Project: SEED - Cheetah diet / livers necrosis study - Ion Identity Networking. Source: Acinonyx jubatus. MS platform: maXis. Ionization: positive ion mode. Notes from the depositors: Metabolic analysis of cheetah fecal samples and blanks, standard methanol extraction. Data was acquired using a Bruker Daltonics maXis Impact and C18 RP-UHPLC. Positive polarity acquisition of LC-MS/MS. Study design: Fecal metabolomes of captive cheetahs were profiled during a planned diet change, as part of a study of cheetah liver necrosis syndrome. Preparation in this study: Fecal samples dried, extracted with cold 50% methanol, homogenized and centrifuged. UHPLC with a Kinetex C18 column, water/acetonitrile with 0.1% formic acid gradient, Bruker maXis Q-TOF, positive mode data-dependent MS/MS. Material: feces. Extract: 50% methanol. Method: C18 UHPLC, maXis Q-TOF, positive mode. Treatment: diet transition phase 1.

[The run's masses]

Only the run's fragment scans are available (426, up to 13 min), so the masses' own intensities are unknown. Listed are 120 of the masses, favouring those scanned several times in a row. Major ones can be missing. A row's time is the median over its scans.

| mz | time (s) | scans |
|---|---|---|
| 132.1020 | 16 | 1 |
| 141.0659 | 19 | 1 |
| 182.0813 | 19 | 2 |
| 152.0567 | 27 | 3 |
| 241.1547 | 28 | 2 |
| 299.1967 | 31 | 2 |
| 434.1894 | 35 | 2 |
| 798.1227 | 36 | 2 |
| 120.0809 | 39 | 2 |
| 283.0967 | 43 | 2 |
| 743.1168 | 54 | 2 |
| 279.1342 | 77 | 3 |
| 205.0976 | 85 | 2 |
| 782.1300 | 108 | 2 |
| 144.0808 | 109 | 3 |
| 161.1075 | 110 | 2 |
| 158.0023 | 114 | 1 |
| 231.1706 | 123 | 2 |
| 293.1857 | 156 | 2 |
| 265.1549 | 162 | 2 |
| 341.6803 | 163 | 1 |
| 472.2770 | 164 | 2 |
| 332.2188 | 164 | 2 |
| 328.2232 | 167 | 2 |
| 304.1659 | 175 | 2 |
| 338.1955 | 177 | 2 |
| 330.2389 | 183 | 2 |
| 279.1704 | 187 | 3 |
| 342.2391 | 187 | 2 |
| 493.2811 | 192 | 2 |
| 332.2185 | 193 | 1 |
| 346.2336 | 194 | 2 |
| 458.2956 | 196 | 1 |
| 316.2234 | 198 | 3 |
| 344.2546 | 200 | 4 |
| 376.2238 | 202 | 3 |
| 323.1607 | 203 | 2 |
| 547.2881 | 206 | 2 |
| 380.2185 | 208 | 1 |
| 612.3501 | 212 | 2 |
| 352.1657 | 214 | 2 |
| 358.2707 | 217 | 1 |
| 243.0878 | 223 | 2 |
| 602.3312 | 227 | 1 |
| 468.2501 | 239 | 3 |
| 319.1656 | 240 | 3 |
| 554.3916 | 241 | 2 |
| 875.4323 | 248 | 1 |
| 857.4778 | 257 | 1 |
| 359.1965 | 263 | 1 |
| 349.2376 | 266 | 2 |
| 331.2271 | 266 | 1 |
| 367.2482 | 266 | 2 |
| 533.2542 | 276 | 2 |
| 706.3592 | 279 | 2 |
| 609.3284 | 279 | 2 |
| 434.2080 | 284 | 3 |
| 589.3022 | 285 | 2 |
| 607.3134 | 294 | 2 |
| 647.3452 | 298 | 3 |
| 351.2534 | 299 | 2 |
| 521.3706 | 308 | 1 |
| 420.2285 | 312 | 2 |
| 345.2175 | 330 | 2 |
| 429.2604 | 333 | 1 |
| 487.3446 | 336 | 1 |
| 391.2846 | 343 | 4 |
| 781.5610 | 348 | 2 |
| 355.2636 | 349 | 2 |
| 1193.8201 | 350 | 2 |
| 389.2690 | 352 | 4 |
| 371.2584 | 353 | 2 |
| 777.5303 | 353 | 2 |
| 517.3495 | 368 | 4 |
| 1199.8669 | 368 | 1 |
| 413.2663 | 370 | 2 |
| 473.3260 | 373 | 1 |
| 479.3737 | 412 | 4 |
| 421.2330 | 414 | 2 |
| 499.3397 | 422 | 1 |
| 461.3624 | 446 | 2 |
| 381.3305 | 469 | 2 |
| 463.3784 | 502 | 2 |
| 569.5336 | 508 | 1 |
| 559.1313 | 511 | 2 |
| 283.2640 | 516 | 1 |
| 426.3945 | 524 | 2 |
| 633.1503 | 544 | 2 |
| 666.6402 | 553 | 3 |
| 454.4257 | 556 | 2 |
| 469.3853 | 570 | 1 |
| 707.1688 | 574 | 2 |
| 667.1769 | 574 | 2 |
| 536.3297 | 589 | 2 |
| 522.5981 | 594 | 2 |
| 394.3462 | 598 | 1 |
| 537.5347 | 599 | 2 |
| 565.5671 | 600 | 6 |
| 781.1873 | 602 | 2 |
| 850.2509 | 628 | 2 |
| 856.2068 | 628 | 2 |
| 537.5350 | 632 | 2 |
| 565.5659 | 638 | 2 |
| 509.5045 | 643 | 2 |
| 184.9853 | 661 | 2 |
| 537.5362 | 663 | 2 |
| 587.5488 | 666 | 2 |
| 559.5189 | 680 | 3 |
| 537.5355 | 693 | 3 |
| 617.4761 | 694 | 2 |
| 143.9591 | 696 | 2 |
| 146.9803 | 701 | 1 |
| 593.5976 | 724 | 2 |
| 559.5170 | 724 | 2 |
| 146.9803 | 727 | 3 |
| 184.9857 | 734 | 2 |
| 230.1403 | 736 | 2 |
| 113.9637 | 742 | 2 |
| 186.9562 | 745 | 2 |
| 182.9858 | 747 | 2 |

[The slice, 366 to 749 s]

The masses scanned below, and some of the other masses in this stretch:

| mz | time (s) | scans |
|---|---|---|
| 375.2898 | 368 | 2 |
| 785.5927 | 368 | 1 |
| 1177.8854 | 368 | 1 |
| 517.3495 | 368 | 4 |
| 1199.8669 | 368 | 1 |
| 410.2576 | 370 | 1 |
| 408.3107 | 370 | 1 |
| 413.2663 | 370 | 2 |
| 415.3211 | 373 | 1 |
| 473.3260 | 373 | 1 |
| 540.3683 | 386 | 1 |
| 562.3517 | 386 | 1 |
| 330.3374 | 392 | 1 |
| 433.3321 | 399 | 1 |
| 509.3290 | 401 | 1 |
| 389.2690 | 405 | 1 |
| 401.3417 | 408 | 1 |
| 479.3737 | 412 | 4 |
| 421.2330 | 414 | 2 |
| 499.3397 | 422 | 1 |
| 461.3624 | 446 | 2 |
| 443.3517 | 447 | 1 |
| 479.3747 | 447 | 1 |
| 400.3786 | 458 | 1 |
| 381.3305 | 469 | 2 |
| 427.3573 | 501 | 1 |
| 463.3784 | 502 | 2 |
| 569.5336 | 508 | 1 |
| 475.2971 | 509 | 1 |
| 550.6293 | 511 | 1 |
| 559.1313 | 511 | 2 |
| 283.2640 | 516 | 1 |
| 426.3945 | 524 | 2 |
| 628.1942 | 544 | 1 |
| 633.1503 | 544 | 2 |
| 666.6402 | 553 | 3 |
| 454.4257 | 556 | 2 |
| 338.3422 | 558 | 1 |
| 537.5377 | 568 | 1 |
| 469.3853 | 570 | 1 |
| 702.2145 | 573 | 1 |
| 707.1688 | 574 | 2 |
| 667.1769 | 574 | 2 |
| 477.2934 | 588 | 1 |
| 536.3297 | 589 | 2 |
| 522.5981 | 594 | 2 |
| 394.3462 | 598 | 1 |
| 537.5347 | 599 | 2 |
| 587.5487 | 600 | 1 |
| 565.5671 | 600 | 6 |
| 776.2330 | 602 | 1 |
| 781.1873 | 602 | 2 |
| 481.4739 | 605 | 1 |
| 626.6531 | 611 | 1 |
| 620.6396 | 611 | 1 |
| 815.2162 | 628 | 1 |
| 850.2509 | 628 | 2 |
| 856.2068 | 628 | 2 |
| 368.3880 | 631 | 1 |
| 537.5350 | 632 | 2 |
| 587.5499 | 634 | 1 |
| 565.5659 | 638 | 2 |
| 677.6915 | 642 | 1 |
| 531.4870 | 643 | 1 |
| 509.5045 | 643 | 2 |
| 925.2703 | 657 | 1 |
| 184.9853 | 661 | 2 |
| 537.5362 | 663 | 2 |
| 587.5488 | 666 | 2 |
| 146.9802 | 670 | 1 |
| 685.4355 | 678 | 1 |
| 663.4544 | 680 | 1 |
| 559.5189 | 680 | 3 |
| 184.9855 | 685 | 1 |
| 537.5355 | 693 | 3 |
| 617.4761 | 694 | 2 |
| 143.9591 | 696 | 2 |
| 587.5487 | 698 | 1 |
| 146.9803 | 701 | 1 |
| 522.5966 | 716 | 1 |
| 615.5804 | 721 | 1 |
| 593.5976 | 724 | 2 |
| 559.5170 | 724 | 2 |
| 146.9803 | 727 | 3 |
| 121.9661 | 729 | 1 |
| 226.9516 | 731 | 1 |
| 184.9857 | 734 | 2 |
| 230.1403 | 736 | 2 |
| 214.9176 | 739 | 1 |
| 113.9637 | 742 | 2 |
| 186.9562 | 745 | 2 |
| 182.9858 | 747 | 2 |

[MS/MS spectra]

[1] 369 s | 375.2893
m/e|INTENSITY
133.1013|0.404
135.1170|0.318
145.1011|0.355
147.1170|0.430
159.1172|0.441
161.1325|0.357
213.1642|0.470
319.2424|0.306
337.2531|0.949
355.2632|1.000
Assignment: The ion is C24H39O3+. Likely class: Steroids and steroid derivatives.
Peak assignments:
m/z 213.1642 C16H21+
m/z 161.1325 C12H17+
m/z 159.1172 C12H15+
m/z 147.1170 C11H15+
m/z 145.1011 C11H13+
m/z 135.1170 C10H15+
m/z 133.1013 C10H13+

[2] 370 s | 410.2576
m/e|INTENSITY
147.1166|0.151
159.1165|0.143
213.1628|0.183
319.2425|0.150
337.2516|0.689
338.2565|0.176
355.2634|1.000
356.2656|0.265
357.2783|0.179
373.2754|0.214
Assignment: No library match. Formula: undetermined. Small ions: 159.1165 C12H15+, 147.1166 C11H15+.

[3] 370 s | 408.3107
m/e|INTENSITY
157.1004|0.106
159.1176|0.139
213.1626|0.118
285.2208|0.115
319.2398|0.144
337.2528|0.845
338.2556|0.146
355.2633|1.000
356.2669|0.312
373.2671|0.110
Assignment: Tentatively 7alpha-hydroxy-3-oxo-5beta-cholan-24-oate, CC(CCC(=O)O)C1CCC2C3C(O)CC4CC(=O)CCC4(C)C3CCC12C or a related isomer (C24H38O4, [M+NH4]+). Likely class: Steroids and steroid derivatives. This scan alone may not settle the call.
Peak assignments:
m/z 355.2633 C24H35O2+
m/z 337.2528 C24H33O+
m/z 159.1176 C12H15+
m/z 157.1004 C12H13+

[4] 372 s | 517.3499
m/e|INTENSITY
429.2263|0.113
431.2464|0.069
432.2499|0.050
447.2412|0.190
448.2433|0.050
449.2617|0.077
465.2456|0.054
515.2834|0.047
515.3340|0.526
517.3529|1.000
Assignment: Ion formula probably C29H50NaO6+. This scan alone may not settle the call.

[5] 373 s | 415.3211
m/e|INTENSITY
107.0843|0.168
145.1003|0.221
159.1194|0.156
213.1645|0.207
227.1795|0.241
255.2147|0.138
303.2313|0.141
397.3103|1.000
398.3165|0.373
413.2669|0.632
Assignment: Likely trihydroxycholestanoic acid, CC(CCCC(C)C1CCC2C3C(O)CC4CC(O)CCC4(C)C3CC(O)C12C)C(=O)O or a close isomer (C27H46O5, [M+H-2H2O]+). Likely class: Steroids and steroid derivatives.
Ranked candidates for C27H46O5 [M+H-2H2O]+:
trihydroxycholestanoic acid, CC(CCCC(C)C1CCC2C3C(O)CC4CC(O)CCC4(C)C3CC(O)C12C)C(=O)O: 0.20
CC(CCCC(C)C1CC(O)C2C3C(O)CC4CC(O)CCC4(C)C3CCC12C)C(=O)O: 0.06
CCC1C(O)C2C(CC(O)C3(C)C(C(C)CC(C)C(=O)O)CCC23)C2(C)CCC(O)CC12: 0.04
other: 0.70
Peak assignments:
m/z 397.3103 C27H41O2+
m/z 303.2313 C20H31O2+
m/z 227.1795 C17H23+
m/z 213.1645 C16H21+

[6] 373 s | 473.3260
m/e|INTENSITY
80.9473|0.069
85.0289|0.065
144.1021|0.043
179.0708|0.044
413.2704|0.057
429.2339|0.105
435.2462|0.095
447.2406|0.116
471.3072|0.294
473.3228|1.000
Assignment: Ion formula probably C27H46NaO5+. This scan alone may not settle the call.

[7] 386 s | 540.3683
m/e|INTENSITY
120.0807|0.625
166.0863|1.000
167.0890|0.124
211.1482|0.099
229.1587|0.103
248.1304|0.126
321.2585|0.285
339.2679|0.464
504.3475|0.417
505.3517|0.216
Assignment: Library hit: Phe-DCA; C33H49NO5; [M+H]+; CC(CCC(=O)NC(Cc1ccccc1)C(=O)O)C1CCC2C3CCC4CC(O)CCC4(C)C3CC(O)C12C. The isomer Phenylalanine conjugated chenodeoxycholic acid (CC(CCC(=O)NC(Cc1ccccc1)C(=O)O)C1CCC2C3C(O)CC4CC(O)CCC4(C)C3CCC12C) fits about as well.
Peak assignments:
m/z 504.3475 C33H46NO3+
m/z 339.2679 C24H35O+
m/z 321.2585 C24H33+
m/z 229.1587 C16H21O+
m/z 211.1482 C16H19+
m/z 166.0863 C9H12NO2+
m/z 120.0807 C8H10N+

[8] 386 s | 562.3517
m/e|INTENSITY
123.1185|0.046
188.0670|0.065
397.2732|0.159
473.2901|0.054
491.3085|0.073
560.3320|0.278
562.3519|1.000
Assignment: Elutes with scan 7, and together they fit one molecule, C33H49NO5, as [M+H]+ there and [M+Na]+ here. That would make the ion C33H49NNaO5+.

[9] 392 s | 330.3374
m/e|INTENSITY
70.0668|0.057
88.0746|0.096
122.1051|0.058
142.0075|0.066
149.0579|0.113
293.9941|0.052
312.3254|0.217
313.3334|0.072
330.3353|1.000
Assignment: Ion formula probably C20H44NO2+.

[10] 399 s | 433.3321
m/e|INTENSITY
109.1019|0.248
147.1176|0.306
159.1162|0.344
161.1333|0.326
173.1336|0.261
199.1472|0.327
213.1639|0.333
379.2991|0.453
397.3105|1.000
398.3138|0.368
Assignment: Likely trihydroxycholestanoic acid, CC(CCCC(C)C1CCC2C3C(O)CC4CC(O)CCC4(C)C3CC(O)C12C)C(=O)O or a close isomer (C27H46O5, [M+H-H2O]+). Likely class: Steroids and steroid derivatives.
Ranked candidates:
trihydroxycholestanoic acid, CC(CCCC(C)C1CCC2C3C(O)CC4CC(O)CCC4(C)C3CC(O)C12C)C(=O)O as [M+H-H2O]+: 0.13
3beta,7alpha-Dihydroxy-5-cholestenoate, CC(CCCC(C)C1CCC2C3C(O)C=C4CC(O)CCC4(C)C3CCC12C)C(=O)O as [M+H]+: 0.04
3beta,4beta-dihydroxycholest-5-en-26-oate, CC(CCCC(C)C1CCC2C3CC=C4C(O)C(O)CCC4(C)C3CCC12C)C(=O)O as [M+H]+: 0.04
other: 0.79
Peak assignments:
m/z 397.3105 C27H41O2+
m/z 379.2991 C27H39O+
m/z 213.1639 C16H21+
m/z 173.1336 C13H17+
m/z 161.1333 C12H17+
m/z 159.1162 C12H15+
m/z 147.1176 C11H15+
m/z 109.1019 C8H13+

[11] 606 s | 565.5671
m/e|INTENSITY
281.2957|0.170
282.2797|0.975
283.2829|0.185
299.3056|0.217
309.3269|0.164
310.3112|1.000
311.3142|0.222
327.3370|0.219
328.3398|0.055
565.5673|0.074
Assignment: Likely N-[2-(hexadecanoylamino)ethyl]octadecanamide, CCCCCCCCCCCCCCCCCC(=O)NCCNC(=O)CCCCCCCCCCCCCCC or a close isomer (C36H72N2O2, [M+H]+). Likely class: Fatty Acyls.
Peak assignments:
m/z 565.5673 C36H73N2O2+ precursor
m/z 327.3370 C20H43N2O+
m/z 310.3112 C20H40NO+
m/z 309.3269 C20H41N2+
m/z 299.3056 C18H39N2O+
m/z 282.2797 C18H36NO+
m/z 281.2957 C18H37N2+

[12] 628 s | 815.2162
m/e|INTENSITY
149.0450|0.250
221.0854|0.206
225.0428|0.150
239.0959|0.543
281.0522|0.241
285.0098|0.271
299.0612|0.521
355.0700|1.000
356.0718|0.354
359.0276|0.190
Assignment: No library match. Formula: undetermined. Small ions: 149.0450 C5H9O5+.

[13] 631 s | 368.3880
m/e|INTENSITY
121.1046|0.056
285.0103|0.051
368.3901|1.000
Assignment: Ion formula probably C24H50NO+. This scan alone may not settle the call.

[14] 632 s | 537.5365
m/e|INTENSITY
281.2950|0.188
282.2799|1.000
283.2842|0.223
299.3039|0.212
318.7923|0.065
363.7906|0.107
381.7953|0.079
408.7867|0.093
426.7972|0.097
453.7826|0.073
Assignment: Tentatively N-[2-(hexadecanoylamino)ethyl]hexadecanamide, CCCCCCCCCCCCCCCC(=O)NCCNC(=O)CCCCCCCCCCCCCCC or a related isomer (C34H68N2O2, [M+H]+). Likely class: Fatty Acyls.
Peak assignments:
m/z 282.2799 C18H36NO+
m/z 281.2950 C18H37N2+

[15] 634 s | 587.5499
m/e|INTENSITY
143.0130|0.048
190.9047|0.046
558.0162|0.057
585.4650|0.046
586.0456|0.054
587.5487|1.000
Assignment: The ion is C36H72N2NaO2+. This ion alone may not settle the call.

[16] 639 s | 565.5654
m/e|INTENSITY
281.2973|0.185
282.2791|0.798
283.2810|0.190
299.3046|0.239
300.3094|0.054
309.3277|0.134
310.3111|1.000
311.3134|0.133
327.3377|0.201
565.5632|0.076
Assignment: Likely N-[2-(hexadecanoylamino)ethyl]octadecanamide, CCCCCCCCCCCCCCCCCC(=O)NCCNC(=O)CCCCCCCCCCCCCCC or a close isomer (C36H72N2O2, [M+H]+). Likely class: Fatty Acyls.
Peak assignments:
m/z 565.5632 C36H73N2O2+ precursor
m/z 327.3377 C20H43N2O+
m/z 310.3111 C20H40NO+
m/z 309.3277 C20H41N2+
m/z 282.2791 C18H36NO+

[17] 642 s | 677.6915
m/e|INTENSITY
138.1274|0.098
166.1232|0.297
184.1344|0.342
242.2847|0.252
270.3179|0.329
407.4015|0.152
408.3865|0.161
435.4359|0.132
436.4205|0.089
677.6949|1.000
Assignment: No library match. Formula: undetermined. Small ions: 166.1232 C10H16NO+, 138.1274 C9H16N+.

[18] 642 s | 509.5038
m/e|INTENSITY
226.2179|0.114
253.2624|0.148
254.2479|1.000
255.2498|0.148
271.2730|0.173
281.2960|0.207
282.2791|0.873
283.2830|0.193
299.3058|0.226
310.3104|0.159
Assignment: Tentatively N-[2-(tetradecanoylamino)ethyl]hexadecanamide, CCCCCCCCCCCCCCCC(=O)NCCNC(=O)CCCCCCCCCCCCC or a related isomer (C32H64N2O2, [M+H]+). Likely class: Fatty Acyls.
Peak assignments:
m/z 310.3104 C20H40NO+
m/z 299.3058 C18H39N2O+
m/z 282.2791 C18H36NO+
m/z 281.2960 C18H37N2+
m/z 254.2479 C16H32NO+

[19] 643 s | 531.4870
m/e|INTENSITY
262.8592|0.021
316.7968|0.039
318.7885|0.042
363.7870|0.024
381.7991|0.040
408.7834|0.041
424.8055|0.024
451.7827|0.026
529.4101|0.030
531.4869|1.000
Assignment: Elutes with scan 18, and the two masses fit one molecule, C32H64N2O2, as [M+H]+ there and [M+Na]+ here. That would make the ion C32H64N2NaO2+.

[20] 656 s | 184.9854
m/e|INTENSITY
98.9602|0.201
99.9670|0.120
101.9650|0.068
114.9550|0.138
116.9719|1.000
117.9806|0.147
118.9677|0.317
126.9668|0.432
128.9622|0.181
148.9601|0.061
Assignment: Likely inorganic or metal-containing ion.

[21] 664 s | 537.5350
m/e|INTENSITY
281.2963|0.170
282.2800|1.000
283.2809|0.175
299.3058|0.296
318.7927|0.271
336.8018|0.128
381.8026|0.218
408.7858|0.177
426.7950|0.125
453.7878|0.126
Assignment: Tentatively N-[2-(hexadecanoylamino)ethyl]hexadecanamide, CCCCCCCCCCCCCCCC(=O)NCCNC(=O)CCCCCCCCCCCCCCC or a related isomer (C34H68N2O2, [M+H]+). Likely class: Fatty Acyls.
Peak assignments:
m/z 299.3058 C18H39N2O+
m/z 282.2800 C18H36NO+
m/z 281.2963 C18H37N2+

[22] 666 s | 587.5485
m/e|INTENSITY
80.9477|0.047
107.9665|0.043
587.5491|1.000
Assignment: Likely inorganic or metal-containing ion. This scan alone may not settle the call.

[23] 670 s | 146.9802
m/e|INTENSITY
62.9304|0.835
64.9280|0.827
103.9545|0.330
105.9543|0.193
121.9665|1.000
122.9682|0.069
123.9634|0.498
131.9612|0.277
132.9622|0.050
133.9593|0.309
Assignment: Likely inorganic or metal-containing ion.

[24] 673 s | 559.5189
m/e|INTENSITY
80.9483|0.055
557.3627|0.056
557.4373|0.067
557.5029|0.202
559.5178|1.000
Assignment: Likely inorganic or metal-containing ion. This scan alone may not settle the call.

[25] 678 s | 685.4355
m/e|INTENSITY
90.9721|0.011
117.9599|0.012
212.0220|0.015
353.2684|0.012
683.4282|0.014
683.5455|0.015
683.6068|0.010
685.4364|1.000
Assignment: The ion is C42H63NaO4P+. This ion alone may not settle the call.

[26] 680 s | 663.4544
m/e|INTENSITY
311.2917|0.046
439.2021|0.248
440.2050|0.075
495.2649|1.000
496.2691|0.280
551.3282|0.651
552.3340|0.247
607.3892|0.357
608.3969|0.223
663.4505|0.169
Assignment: Tris(2,4-di-tert-butylphenyl)phosphate, C42H63O4P, [M+H]+, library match (level 2). SMILES CC(C)(C)c1ccc(OP(=O)(Oc2ccc(C(C)(C)C)cc2C(C)(C)C)Oc2ccc(C(C)(C)C)cc2C(C)(C)C)c(C(C)(C)C)c1. Class: Organic phosphoric acids and derivatives.
Peak assignments:
m/z 663.4505 C42H64O4P+ precursor
m/z 551.3282 C34H48O4P+
m/z 495.2649 C30H40O4P+

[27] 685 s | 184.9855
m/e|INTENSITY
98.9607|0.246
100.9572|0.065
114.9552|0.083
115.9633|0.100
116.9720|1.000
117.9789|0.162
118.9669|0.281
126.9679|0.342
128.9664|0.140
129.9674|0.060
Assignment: Likely inorganic or metal-containing ion.

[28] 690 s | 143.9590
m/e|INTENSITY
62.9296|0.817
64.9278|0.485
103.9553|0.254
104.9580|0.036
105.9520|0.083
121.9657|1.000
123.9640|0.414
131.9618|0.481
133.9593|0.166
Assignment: Likely inorganic or metal-containing ion.

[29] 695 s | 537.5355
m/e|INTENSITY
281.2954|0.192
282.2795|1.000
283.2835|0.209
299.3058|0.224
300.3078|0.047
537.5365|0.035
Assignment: Tentatively N-[2-(hexadecanoylamino)ethyl]hexadecanamide, CCCCCCCCCCCCCCCC(=O)NCCNC(=O)CCCCCCCCCCCCCCC or a related isomer (C34H68N2O2, [M+H]+). Likely class: Fatty Acyls.
Peak assignments:
m/z 537.5365 C34H69N2O2+ precursor
m/z 299.3058 C18H39N2O+
m/z 282.2795 C18H36NO+
m/z 281.2954 C18H37N2+

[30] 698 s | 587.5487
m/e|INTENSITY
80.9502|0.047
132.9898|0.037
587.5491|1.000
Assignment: Likely inorganic or metal-containing ion. This scan alone may not settle the call.

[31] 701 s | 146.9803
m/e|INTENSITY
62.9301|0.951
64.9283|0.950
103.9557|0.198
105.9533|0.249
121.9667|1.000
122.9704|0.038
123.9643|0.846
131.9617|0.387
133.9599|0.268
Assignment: Likely inorganic or metal-containing ion.

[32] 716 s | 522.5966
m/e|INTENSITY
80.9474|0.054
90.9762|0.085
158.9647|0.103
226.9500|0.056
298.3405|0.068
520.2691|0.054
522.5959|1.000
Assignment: Likely inorganic or metal-containing ion.

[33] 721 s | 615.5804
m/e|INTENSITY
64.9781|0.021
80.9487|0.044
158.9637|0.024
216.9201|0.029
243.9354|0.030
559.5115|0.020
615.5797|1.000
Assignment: Likely inorganic or metal-containing ion. This scan alone may not settle the call.

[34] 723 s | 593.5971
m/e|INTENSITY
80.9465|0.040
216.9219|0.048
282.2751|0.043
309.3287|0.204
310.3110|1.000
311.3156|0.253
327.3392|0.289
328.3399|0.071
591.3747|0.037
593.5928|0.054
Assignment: Ion formula probably C38H77N2O2+. The call may need more than this one scan.
Ranked candidates for C38H76N2O2 [M+H]+:
CCCCCCCCCCCCCCCCCC(=O)NCCNC(=O)CCCCCCCCCCCCCCCCC: 0.35
other: 0.65
Peak assignments:
m/z 593.5928 C38H77N2O2+ precursor
m/z 310.3110 C20H40NO+

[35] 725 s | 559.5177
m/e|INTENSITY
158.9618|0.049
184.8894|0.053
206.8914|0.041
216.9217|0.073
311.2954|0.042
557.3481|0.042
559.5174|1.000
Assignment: Likely inorganic or metal-containing ion.

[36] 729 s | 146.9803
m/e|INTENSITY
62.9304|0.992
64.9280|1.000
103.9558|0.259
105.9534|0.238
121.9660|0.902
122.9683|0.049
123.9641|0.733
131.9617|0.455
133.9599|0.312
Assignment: Likely inorganic or metal-containing ion.

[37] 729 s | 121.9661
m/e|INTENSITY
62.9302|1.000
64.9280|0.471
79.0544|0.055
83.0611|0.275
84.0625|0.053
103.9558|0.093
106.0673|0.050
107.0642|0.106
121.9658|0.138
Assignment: Likely inorganic or metal-containing ion.

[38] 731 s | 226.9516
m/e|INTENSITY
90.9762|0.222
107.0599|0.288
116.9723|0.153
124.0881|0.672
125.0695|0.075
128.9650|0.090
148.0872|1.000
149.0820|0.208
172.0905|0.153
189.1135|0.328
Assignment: Likely salt cluster ion. This scan alone may not settle the call.

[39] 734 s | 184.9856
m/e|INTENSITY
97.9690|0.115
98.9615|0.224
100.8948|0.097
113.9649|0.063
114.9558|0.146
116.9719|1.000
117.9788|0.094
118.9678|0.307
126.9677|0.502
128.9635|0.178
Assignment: Likely inorganic or metal-containing ion.

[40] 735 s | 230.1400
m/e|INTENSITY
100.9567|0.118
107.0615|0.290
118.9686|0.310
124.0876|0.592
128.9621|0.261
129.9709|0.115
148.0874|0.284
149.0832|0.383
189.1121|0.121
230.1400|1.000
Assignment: Ion formula probably C12H16N5+. This scan alone may not settle the call.

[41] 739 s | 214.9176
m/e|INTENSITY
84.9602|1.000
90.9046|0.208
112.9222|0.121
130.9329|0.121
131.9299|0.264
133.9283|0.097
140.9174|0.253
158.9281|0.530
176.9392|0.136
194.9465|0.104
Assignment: Likely inorganic or metal-containing ion.

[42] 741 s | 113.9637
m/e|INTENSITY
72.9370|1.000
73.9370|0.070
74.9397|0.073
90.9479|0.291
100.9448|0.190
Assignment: Likely inorganic or metal-containing ion.

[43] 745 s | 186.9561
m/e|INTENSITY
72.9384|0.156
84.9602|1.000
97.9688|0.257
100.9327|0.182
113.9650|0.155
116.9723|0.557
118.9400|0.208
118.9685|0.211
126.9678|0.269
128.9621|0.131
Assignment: Likely inorganic or metal-containing ion.

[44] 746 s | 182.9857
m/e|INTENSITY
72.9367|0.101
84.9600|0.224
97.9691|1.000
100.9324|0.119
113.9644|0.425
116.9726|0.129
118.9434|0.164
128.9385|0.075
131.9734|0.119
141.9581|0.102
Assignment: Likely inorganic or metal-containing ion.

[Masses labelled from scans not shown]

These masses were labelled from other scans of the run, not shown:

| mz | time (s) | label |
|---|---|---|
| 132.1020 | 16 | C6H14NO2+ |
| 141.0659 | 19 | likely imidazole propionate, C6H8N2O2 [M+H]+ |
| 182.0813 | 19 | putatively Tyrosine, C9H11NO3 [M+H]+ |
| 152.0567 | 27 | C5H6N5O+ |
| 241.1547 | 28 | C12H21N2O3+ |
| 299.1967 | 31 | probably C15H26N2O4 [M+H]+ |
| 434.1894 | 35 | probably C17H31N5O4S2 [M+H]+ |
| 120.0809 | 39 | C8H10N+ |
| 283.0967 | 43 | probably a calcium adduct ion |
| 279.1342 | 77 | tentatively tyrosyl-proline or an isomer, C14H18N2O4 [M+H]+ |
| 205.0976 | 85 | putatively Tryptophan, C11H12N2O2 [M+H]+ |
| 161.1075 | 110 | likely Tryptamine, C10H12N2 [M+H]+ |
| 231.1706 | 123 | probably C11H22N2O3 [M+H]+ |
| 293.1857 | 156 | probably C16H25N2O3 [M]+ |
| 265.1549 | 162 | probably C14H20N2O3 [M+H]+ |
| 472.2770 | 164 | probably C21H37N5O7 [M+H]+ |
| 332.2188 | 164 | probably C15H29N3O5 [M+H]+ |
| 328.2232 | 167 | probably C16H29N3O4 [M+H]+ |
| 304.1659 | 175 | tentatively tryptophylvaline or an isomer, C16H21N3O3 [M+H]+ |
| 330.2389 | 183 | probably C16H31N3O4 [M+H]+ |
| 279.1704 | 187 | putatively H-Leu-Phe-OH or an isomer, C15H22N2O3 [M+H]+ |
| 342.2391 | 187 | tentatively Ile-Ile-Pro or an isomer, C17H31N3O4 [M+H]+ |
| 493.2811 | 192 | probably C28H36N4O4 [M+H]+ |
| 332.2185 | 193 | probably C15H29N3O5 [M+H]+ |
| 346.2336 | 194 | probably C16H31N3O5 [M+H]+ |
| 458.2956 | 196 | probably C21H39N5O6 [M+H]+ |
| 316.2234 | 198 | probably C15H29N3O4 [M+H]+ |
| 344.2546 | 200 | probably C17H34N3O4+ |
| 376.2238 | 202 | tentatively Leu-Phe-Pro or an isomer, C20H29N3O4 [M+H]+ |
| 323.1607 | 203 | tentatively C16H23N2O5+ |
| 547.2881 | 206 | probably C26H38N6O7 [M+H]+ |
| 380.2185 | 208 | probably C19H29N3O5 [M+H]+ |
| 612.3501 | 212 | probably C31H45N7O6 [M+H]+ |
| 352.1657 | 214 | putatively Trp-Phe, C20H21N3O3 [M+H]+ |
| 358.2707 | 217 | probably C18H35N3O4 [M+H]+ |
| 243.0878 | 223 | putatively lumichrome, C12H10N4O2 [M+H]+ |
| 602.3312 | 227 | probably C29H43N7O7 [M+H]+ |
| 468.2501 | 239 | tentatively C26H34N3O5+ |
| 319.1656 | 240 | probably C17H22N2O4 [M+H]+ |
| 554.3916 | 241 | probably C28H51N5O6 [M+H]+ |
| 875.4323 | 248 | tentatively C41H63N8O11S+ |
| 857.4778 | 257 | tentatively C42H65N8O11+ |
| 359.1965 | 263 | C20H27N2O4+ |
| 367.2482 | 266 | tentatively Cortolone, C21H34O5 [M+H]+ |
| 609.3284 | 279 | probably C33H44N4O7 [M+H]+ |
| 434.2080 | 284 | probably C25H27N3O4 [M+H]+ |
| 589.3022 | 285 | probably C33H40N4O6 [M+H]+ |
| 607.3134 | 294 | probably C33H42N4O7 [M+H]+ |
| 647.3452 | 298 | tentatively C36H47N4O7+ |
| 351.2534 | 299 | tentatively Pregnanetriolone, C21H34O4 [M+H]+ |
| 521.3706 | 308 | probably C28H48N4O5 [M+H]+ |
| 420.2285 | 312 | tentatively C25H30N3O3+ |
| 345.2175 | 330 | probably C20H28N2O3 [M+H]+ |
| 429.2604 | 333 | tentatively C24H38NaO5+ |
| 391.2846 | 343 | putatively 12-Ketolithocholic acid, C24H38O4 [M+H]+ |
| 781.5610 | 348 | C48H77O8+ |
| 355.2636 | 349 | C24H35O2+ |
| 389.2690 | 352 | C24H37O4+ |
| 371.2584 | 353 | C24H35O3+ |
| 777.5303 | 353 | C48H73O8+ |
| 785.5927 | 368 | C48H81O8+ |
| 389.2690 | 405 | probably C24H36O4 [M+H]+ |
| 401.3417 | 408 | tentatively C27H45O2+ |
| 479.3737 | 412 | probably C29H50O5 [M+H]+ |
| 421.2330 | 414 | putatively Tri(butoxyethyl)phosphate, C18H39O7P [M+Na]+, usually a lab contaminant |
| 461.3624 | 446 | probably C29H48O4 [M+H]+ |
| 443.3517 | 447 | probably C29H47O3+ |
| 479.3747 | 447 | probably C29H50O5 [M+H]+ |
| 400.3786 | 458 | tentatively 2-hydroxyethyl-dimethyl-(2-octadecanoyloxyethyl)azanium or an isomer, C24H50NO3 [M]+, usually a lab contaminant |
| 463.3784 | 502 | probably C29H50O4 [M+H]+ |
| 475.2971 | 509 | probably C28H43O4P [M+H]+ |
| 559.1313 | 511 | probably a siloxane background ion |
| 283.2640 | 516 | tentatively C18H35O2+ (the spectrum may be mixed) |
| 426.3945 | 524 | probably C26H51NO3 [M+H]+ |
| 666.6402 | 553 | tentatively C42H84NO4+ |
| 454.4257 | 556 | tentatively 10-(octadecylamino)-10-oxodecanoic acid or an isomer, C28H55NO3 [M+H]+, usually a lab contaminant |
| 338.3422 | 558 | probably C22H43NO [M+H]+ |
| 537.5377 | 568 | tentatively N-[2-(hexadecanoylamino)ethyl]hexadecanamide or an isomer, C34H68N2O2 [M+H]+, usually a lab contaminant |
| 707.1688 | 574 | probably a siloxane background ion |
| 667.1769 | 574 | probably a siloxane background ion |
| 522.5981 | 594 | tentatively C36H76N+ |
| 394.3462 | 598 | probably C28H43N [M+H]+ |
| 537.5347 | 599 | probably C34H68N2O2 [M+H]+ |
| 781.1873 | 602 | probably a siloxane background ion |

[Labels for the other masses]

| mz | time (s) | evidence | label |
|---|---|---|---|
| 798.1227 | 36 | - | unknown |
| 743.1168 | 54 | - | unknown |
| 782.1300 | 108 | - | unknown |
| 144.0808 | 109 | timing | probably [M+H-NH3]+ of the molecule that gives 161.1075 (likely Tryptamine) |
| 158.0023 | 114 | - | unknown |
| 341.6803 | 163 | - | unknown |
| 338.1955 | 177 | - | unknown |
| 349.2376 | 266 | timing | probably [M+H-H2O]+ of the molecule that gives 367.2482 (tentatively Cortolone) |
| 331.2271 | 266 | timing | probably [M+H-2H2O]+ of the molecule that gives 367.2482 (tentatively Cortolone) |
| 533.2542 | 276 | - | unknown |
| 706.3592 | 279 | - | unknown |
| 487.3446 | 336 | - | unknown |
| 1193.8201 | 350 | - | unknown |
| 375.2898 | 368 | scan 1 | C24H39O3+ |
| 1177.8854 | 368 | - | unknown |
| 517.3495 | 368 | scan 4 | tentatively C29H50NaO6+ |
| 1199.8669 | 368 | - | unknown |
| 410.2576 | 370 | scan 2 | unknown |
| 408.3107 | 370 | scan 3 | tentatively 7alpha-hydroxy-3-oxo-5beta-cholan-24-oate or an isomer, C24H38O4 [M+NH4]+ |
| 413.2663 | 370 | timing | probably [M+Na]+ of the molecule that gives 408.3107 (tentatively 7alpha-hydroxy-3-oxo-5beta-cholan-24-oate or an isomer) |
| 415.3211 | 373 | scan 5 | likely trihydroxycholestanoic acid or an isomer, C27H46O5 [M+H-2H2O]+ |
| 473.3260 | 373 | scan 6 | tentatively C27H46NaO5+ |
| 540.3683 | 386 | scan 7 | putatively Phe-DCA or an isomer, C33H49NO5 [M+H]+ |
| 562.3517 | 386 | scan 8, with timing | probably [M+Na]+ of the molecule that gives 540.3683 (putatively Phe-DCA or an isomer) |
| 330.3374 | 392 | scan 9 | tentatively C20H44NO2+ |
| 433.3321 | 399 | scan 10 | likely trihydroxycholestanoic acid or an isomer, C27H46O5 [M+H-H2O]+ |
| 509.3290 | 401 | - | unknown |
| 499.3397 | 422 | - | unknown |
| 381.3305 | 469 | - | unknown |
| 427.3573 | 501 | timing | probably [M+H-2H2O]+ of the molecule that gives 463.3784 (C29H50O4) |
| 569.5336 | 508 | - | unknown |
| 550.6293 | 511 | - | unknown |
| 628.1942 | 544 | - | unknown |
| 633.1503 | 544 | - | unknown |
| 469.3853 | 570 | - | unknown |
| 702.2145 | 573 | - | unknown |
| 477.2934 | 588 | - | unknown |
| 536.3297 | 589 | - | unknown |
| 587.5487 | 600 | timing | probably [M+Na]+ of the molecule that gives 565.5671 (likely N-[2-(hexadecanoylamino)ethyl]octadecanamide or an isomer), usually a lab contaminant |
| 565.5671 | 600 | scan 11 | likely N-[2-(hexadecanoylamino)ethyl]octadecanamide or an isomer, C36H72N2O2 [M+H]+, usually a lab contaminant |
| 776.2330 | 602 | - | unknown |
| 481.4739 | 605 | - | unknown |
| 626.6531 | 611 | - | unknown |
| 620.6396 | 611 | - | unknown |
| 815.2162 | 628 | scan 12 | unknown |
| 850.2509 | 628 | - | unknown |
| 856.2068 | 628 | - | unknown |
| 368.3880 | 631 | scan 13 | tentatively C24H50NO+ |
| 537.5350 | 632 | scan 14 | tentatively N-[2-(hexadecanoylamino)ethyl]hexadecanamide or an isomer, C34H68N2O2 [M+H]+, usually a lab contaminant |
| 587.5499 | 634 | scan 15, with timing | probably [M+Na]+ of the molecule that gives 565.5659 (likely N-[2-(hexadecanoylamino)ethyl]octadecanamide or an isomer), usually a lab contaminant |
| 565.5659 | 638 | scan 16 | likely N-[2-(hexadecanoylamino)ethyl]octadecanamide or an isomer, C36H72N2O2 [M+H]+, usually a lab contaminant |
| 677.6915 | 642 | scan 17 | unknown |
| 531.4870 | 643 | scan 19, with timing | probably [M+Na]+ of the molecule that gives 509.5045 (C32H64N2O2), usually a lab contaminant |
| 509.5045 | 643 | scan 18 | tentatively N-[2-(tetradecanoylamino)ethyl]hexadecanamide or an isomer, C32H64N2O2 [M+H]+, usually a lab contaminant |
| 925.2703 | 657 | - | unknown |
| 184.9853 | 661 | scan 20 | probably an inorganic or metal-containing ion |
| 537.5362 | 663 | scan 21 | tentatively N-[2-(hexadecanoylamino)ethyl]hexadecanamide or an isomer, C34H68N2O2 [M+H]+, usually a lab contaminant |
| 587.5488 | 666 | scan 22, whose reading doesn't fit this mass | unknown |
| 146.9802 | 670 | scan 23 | probably an inorganic or metal-containing ion |
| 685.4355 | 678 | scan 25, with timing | probably [M+Na]+ of the molecule that gives 663.4544 (putatively Tris(2,4-di-tert-butylphenyl)phosphate), usually a lab contaminant |
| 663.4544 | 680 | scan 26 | putatively Tris(2,4-di-tert-butylphenyl)phosphate, C42H63O4P [M+H]+, usually a lab contaminant |
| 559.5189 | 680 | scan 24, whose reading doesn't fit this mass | unknown |
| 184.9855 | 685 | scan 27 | probably an inorganic or metal-containing ion |
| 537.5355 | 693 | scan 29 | tentatively N-[2-(hexadecanoylamino)ethyl]hexadecanamide or an isomer, C34H68N2O2 [M+H]+, usually a lab contaminant |
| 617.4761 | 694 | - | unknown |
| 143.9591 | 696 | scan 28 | probably an inorganic or metal-containing ion |
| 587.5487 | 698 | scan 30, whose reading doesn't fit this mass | unknown |
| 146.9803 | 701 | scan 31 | probably an inorganic or metal-containing ion |
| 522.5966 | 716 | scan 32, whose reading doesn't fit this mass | unknown |
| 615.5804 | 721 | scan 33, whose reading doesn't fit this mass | unknown |
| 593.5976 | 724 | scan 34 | tentatively C38H77N2O2+ |
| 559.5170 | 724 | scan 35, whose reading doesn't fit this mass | unknown |
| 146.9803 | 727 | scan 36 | probably an inorganic or metal-containing ion |
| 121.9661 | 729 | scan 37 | probably an inorganic or metal-containing ion |
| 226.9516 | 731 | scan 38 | probably a salt cluster ion |
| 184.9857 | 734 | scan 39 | probably an inorganic or metal-containing ion |
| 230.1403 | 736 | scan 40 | tentatively C12H16N5+ |
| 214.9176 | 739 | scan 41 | probably an inorganic or metal-containing ion |
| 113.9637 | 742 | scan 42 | probably an inorganic or metal-containing ion |
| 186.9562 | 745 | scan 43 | probably an inorganic or metal-containing ion |
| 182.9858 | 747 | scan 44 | probably an inorganic or metal-containing ion |

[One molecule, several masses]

- At 110 s, 2 masses probably come from one molecule, likely Tryptamine (C10H12N2): 161.1075 [M+H]+ and 144.0808 [M+H-NH3]+.
- At 266 s, 3 masses probably come from one molecule, tentatively Cortolone (C21H34O5): 367.2482 [M+H]+, 349.2376 [M+H-H2O]+ and 331.2271 [M+H-2H2O]+.
- At 370 s, 2 masses probably come from one molecule, tentatively 7alpha-hydroxy-3-oxo-5beta-cholan-24-oate or an isomer (C24H38O4): 408.3107 [M+NH4]+ and 413.2663 [M+Na]+.
- At 386 s, 2 masses probably come from one molecule, putatively Phe-DCA or an isomer (C33H49NO5): 540.3683 [M+H]+ and 562.3517 [M+Na]+.
- At 502 s, 2 masses probably come from one molecule, C29H50O4: 463.3784 [M+H]+ and 427.3573 [M+H-2H2O]+.
- At 600 s, 2 masses probably come from one molecule, likely N-[2-(hexadecanoylamino)ethyl]octadecanamide or an isomer (C36H72N2O2), usually a lab contaminant: 565.5671 [M+H]+ and 587.5487 [M+Na]+.
- At 638 s, 2 masses probably come from one molecule, likely N-[2-(hexadecanoylamino)ethyl]octadecanamide or an isomer (C36H72N2O2), usually a lab contaminant: 565.5659 [M+H]+ and 587.5499 [M+Na]+.
- At 643 s, 2 masses probably come from one molecule, tentatively N-[2-(tetradecanoylamino)ethyl]hexadecanamide or an isomer (C32H64N2O2), usually a lab contaminant: 509.5045 [M+H]+ and 531.4870 [M+Na]+.
- At 680 s, 2 masses probably come from one molecule, putatively Tris(2,4-di-tert-butylphenyl)phosphate (C42H63O4P), usually a lab contaminant: 663.4544 [M+H]+ and 685.4355 [M+Na]+.